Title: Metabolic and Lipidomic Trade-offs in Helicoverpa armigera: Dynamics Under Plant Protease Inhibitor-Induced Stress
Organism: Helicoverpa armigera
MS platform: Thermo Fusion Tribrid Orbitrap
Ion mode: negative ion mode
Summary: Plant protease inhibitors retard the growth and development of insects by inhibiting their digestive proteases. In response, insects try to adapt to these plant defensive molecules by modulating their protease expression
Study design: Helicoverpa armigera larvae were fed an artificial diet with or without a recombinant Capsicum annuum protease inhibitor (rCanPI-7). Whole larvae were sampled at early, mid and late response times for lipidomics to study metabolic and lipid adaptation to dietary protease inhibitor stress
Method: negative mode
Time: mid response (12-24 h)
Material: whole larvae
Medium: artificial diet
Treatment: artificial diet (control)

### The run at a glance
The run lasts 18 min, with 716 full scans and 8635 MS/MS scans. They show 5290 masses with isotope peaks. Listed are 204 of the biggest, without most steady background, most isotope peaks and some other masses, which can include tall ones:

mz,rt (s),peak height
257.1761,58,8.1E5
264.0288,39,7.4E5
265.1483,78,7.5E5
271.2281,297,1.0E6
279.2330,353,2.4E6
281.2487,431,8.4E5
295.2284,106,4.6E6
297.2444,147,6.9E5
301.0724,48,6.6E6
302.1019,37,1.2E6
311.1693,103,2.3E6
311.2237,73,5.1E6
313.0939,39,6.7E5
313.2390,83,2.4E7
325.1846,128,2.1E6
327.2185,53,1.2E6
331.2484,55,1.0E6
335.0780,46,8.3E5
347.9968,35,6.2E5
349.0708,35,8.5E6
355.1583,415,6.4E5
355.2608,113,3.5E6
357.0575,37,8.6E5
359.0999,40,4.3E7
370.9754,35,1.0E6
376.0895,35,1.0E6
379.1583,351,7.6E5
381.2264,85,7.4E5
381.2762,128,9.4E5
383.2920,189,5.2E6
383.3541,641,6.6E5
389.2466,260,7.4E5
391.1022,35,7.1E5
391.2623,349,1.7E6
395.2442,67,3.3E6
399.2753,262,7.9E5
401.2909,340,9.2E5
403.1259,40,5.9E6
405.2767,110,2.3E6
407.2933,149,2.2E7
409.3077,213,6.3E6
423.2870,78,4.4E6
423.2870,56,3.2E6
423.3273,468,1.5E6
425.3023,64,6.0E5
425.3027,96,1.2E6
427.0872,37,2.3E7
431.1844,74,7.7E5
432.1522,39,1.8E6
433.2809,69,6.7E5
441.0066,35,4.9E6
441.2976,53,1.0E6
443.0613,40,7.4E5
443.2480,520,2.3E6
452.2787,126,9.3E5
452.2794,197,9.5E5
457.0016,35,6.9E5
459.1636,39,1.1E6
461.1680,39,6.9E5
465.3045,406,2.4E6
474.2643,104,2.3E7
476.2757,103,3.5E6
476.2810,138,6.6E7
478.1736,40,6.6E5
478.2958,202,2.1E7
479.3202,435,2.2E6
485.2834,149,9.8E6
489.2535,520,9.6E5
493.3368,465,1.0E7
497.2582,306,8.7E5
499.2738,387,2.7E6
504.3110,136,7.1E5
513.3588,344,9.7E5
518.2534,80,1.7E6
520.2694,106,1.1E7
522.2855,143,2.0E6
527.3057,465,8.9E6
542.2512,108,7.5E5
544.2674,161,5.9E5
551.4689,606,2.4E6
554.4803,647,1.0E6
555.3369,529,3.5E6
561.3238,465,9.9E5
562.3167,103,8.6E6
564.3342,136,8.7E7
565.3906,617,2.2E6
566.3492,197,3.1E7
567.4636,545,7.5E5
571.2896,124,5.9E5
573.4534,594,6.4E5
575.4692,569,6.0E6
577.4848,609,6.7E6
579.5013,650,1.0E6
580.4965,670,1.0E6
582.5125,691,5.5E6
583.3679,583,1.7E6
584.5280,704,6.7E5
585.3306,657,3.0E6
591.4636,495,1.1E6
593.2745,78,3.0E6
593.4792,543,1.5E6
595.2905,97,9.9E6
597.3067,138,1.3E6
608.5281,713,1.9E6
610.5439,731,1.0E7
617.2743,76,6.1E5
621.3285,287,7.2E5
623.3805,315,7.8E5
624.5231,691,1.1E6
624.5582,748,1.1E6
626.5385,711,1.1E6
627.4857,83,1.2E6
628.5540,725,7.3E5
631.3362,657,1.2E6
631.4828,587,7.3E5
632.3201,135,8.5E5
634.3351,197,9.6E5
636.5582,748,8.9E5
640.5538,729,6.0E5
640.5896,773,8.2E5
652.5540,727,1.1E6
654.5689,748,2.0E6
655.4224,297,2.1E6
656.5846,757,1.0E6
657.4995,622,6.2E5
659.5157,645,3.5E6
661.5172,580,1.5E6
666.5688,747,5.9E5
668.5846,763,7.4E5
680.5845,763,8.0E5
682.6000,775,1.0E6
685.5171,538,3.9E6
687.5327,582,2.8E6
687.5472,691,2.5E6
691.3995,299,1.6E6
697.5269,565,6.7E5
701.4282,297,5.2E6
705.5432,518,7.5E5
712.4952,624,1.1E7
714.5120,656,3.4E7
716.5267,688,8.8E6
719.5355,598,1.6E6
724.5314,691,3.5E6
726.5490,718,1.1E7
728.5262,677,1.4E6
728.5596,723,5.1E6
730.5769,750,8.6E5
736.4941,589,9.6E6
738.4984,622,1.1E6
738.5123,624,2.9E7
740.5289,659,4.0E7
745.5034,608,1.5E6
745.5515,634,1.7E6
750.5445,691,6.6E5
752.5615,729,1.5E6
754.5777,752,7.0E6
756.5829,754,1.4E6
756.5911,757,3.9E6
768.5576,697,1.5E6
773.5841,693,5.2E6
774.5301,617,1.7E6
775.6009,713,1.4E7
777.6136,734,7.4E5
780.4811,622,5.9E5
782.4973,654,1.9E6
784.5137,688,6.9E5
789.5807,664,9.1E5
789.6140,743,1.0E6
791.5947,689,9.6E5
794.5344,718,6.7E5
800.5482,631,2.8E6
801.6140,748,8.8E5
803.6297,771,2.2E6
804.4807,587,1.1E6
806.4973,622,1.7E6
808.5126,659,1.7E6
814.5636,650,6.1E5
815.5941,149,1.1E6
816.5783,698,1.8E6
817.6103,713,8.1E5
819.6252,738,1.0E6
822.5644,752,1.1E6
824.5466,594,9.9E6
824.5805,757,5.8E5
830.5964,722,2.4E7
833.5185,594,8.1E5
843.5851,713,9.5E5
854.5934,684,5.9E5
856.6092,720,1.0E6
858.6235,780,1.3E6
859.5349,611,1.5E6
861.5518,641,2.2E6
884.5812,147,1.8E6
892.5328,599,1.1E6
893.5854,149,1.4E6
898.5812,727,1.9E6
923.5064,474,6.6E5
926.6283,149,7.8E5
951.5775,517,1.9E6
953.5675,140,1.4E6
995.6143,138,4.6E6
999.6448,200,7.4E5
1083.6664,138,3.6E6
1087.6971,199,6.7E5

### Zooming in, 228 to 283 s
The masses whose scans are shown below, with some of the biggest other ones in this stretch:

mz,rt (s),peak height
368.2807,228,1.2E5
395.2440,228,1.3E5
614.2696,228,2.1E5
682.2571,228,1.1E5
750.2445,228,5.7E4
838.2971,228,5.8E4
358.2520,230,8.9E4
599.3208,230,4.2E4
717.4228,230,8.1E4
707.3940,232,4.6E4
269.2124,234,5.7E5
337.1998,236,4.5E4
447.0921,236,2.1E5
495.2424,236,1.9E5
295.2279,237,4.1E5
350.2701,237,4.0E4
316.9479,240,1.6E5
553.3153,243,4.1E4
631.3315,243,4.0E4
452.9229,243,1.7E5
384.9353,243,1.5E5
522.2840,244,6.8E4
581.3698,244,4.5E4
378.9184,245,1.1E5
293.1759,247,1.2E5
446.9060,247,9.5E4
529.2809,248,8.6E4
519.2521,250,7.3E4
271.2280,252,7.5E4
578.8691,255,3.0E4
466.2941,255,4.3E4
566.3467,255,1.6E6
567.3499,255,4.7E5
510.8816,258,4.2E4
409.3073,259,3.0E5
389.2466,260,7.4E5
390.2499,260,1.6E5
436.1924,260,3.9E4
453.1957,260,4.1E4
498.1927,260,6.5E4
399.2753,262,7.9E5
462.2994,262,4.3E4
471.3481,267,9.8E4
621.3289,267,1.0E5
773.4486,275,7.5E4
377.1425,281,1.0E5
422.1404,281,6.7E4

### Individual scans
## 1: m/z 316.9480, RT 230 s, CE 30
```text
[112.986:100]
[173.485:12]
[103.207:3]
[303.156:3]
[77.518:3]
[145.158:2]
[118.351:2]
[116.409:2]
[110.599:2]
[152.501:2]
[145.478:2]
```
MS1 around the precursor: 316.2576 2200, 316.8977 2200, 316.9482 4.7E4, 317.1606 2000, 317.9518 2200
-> Likely inorganic or metal-containing ion. A better scan would help confirm this.

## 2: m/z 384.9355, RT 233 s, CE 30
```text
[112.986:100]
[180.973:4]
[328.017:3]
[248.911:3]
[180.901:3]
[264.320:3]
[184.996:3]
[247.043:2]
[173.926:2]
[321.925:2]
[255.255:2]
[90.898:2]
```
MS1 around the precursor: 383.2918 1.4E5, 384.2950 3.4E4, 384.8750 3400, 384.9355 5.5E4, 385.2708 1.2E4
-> Probably not a sample metabolite as such: salt cluster ion, C6O6F9Na2-.

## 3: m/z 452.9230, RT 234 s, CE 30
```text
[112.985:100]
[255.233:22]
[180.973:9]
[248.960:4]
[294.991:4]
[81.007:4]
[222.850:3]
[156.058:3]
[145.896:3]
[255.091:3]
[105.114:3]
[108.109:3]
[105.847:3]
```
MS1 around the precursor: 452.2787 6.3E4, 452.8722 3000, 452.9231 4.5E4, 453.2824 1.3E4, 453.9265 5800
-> Likely inorganic or metal-containing ion.

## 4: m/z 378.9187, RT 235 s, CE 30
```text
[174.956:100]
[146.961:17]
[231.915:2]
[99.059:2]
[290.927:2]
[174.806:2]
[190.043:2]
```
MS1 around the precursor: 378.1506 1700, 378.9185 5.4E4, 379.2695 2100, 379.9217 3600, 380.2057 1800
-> Likely inorganic or metal-containing ion.

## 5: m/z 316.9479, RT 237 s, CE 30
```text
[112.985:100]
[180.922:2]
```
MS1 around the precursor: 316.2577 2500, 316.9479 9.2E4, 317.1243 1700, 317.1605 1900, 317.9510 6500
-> Likely inorganic or metal-containing ion.

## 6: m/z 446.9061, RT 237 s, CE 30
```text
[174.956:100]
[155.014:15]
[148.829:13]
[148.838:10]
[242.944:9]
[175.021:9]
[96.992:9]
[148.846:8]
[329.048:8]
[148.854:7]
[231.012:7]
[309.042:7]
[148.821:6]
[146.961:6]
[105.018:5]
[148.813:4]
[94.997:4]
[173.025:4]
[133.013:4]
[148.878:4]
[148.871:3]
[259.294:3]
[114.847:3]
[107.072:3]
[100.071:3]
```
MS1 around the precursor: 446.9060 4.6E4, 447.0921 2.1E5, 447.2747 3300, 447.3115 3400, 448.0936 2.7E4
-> Likely inorganic or metal-containing ion. The spectrum may be mixed.

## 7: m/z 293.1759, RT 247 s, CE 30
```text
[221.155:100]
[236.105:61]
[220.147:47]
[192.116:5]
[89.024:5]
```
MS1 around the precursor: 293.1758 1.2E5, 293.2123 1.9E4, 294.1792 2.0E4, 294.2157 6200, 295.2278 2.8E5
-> Level 4: C17H25O4-.
Annotated peaks: 89.024 = C3H5O3-; 220.147 = C14H20O2-•; 221.155 = C14H21O2-; 236.105 = C13H16O4-•

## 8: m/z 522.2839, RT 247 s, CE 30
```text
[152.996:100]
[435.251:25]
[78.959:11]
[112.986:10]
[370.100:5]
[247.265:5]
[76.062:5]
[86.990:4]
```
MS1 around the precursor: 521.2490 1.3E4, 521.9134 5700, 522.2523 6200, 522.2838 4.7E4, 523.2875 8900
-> Ion formula C24H45NO9P-; adduct and structure open. Class: Glycerophospholipids.
Annotated peaks: 78.959 = O3P-; 152.996 = C3H6O5P-; 435.251 = C21H40O7P-

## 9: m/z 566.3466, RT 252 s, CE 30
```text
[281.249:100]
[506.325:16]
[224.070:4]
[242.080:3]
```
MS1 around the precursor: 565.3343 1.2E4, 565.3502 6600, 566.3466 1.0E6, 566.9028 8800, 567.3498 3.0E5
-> Ion C27H53NO9P-, likely [M+HCOO]- of C26H52NO7P; structure open.
Annotated peaks: 281.249 = C18H33O2-; 506.325 = C25H49NO7P-

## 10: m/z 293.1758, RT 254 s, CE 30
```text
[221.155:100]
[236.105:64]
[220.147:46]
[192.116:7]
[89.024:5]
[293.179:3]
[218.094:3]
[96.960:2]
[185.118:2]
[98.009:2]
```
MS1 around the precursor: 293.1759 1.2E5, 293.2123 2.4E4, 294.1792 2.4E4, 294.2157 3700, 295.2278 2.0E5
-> Precursor ion composition C17H25O4-; no structure assigned.
Annotated peaks: 89.024 = C3H5O3-; 220.147 = C14H20O2-•; 221.155 = C14H21O2-; 236.105 = C13H16O4-•; 293.179 = precursor

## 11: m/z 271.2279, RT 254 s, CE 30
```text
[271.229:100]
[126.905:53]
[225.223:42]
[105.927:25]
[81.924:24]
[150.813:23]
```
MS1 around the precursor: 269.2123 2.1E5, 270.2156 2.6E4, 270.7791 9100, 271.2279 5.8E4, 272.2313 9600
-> Tentative composition C16H31O3-.

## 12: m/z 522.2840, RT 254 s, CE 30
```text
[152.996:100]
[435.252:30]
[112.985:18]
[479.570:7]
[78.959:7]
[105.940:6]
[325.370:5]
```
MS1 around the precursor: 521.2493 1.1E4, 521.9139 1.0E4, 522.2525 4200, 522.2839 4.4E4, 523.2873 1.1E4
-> Ion formula C24H45NO9P-; adduct and structure open. Class: Glycerophospholipids.
Annotated peaks: 78.959 = O3P-; 152.996 = C3H6O5P-; 435.252 = C21H40O7P-

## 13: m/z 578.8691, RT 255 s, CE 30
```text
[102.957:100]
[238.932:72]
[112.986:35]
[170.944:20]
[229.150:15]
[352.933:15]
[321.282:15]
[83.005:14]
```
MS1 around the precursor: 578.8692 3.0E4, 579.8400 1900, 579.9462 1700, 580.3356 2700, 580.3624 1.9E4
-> Likely inorganic or metal-containing ion.

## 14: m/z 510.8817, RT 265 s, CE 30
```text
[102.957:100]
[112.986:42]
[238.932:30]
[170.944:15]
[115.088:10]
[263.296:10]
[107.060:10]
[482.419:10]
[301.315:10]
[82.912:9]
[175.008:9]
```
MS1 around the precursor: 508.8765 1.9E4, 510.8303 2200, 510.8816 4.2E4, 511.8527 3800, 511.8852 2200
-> Likely inorganic or metal-containing ion.

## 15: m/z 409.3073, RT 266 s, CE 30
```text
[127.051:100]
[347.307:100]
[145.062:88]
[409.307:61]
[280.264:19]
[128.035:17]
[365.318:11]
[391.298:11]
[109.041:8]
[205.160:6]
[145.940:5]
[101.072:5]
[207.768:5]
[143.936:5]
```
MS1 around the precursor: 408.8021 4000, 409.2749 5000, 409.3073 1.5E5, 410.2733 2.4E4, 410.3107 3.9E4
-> Tentatively the lipid FA 18:1 amide of glutamine (C23H42N2O4, [M-H]-).
Annotated peaks: 101.072 = C4H9N2O-; 109.041 = C5H5N2O-; 127.051 = C5H7N2O2-; 128.035 = C5H6NO3-; 145.062 = C5H9N2O3-; 205.160 = C14H21O-; 280.264 = C18H34NO-; 347.307 = C22H39N2O-; 365.318 = C22H41N2O2-; 391.298 = C23H39N2O3-; 409.307 = precursor

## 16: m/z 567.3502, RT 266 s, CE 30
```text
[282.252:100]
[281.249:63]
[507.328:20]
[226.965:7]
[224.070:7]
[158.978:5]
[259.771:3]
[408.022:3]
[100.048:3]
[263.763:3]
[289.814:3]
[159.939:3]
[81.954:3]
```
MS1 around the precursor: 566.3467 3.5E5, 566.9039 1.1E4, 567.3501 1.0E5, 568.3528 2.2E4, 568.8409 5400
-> Ion formula C27H53NO9P-; adduct and structure open. What was isolated is the M+1 isotope of that ion.

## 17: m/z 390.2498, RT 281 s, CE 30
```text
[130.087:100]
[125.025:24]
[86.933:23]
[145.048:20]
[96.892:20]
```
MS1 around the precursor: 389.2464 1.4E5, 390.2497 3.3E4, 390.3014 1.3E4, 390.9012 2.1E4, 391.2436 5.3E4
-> Tentative composition C19H36NO7-.
Annotated peaks: 125.025 = C6H5O3-; 130.087 = C6H12NO2-

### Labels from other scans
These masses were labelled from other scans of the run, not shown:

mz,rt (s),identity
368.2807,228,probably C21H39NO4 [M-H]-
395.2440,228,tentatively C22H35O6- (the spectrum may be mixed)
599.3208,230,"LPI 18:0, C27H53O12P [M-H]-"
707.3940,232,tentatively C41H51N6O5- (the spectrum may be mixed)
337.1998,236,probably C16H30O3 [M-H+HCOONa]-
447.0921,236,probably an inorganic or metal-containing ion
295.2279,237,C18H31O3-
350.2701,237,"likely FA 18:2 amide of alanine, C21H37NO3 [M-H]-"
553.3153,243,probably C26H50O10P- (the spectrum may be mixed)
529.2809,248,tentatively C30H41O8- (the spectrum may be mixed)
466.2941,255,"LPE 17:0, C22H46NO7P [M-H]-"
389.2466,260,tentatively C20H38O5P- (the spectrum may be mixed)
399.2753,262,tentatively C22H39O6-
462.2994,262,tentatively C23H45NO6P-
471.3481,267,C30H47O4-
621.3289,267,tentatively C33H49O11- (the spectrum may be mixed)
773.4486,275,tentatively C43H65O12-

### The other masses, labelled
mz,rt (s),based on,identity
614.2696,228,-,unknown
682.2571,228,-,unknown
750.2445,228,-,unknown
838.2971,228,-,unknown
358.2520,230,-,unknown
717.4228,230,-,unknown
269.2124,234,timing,probably [M-H]- of the molecule that gives 337.1998 (C16H30O3)
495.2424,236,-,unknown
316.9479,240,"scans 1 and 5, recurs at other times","probably an inorganic or metal-containing ion (perhaps background, or a peak's tail)"
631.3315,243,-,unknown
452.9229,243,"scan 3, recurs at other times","probably an inorganic or metal-containing ion (perhaps background, or a peak's tail)"
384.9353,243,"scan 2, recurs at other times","probably a salt cluster ion (perhaps background, or a peak's tail)"
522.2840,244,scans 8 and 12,C24H45NO9P-
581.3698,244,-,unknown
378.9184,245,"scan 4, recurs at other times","probably an inorganic or metal-containing ion (perhaps background, or a peak's tail)"
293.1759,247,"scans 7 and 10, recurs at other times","C17H25O4- (perhaps background, or a peak's tail)"
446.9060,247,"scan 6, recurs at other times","probably an inorganic or metal-containing ion (perhaps background, or a peak's tail)"
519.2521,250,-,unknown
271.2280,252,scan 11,tentatively C16H31O3-
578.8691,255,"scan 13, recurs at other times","probably an inorganic or metal-containing ion (perhaps background, or a peak's tail)"
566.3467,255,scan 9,probably C26H52NO7P [M+HCOO]-
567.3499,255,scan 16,perhaps an isotope peak of C27H53NO9P-
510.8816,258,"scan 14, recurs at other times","probably an inorganic or metal-containing ion (perhaps background, or a peak's tail)"
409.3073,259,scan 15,"tentatively FA 18:1 amide of glutamine, C23H42N2O4 [M-H]-"
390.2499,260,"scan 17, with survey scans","probably an isotope peak of 389.2466, and not the ion that its scan alone suggests"
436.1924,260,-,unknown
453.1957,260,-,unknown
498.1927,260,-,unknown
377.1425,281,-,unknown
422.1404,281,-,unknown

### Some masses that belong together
- At 236 s, 2 masses probably come from one molecule, C16H30O3: 337.1998 [M-H+HCOONa]- and 269.2124 [M-H]-.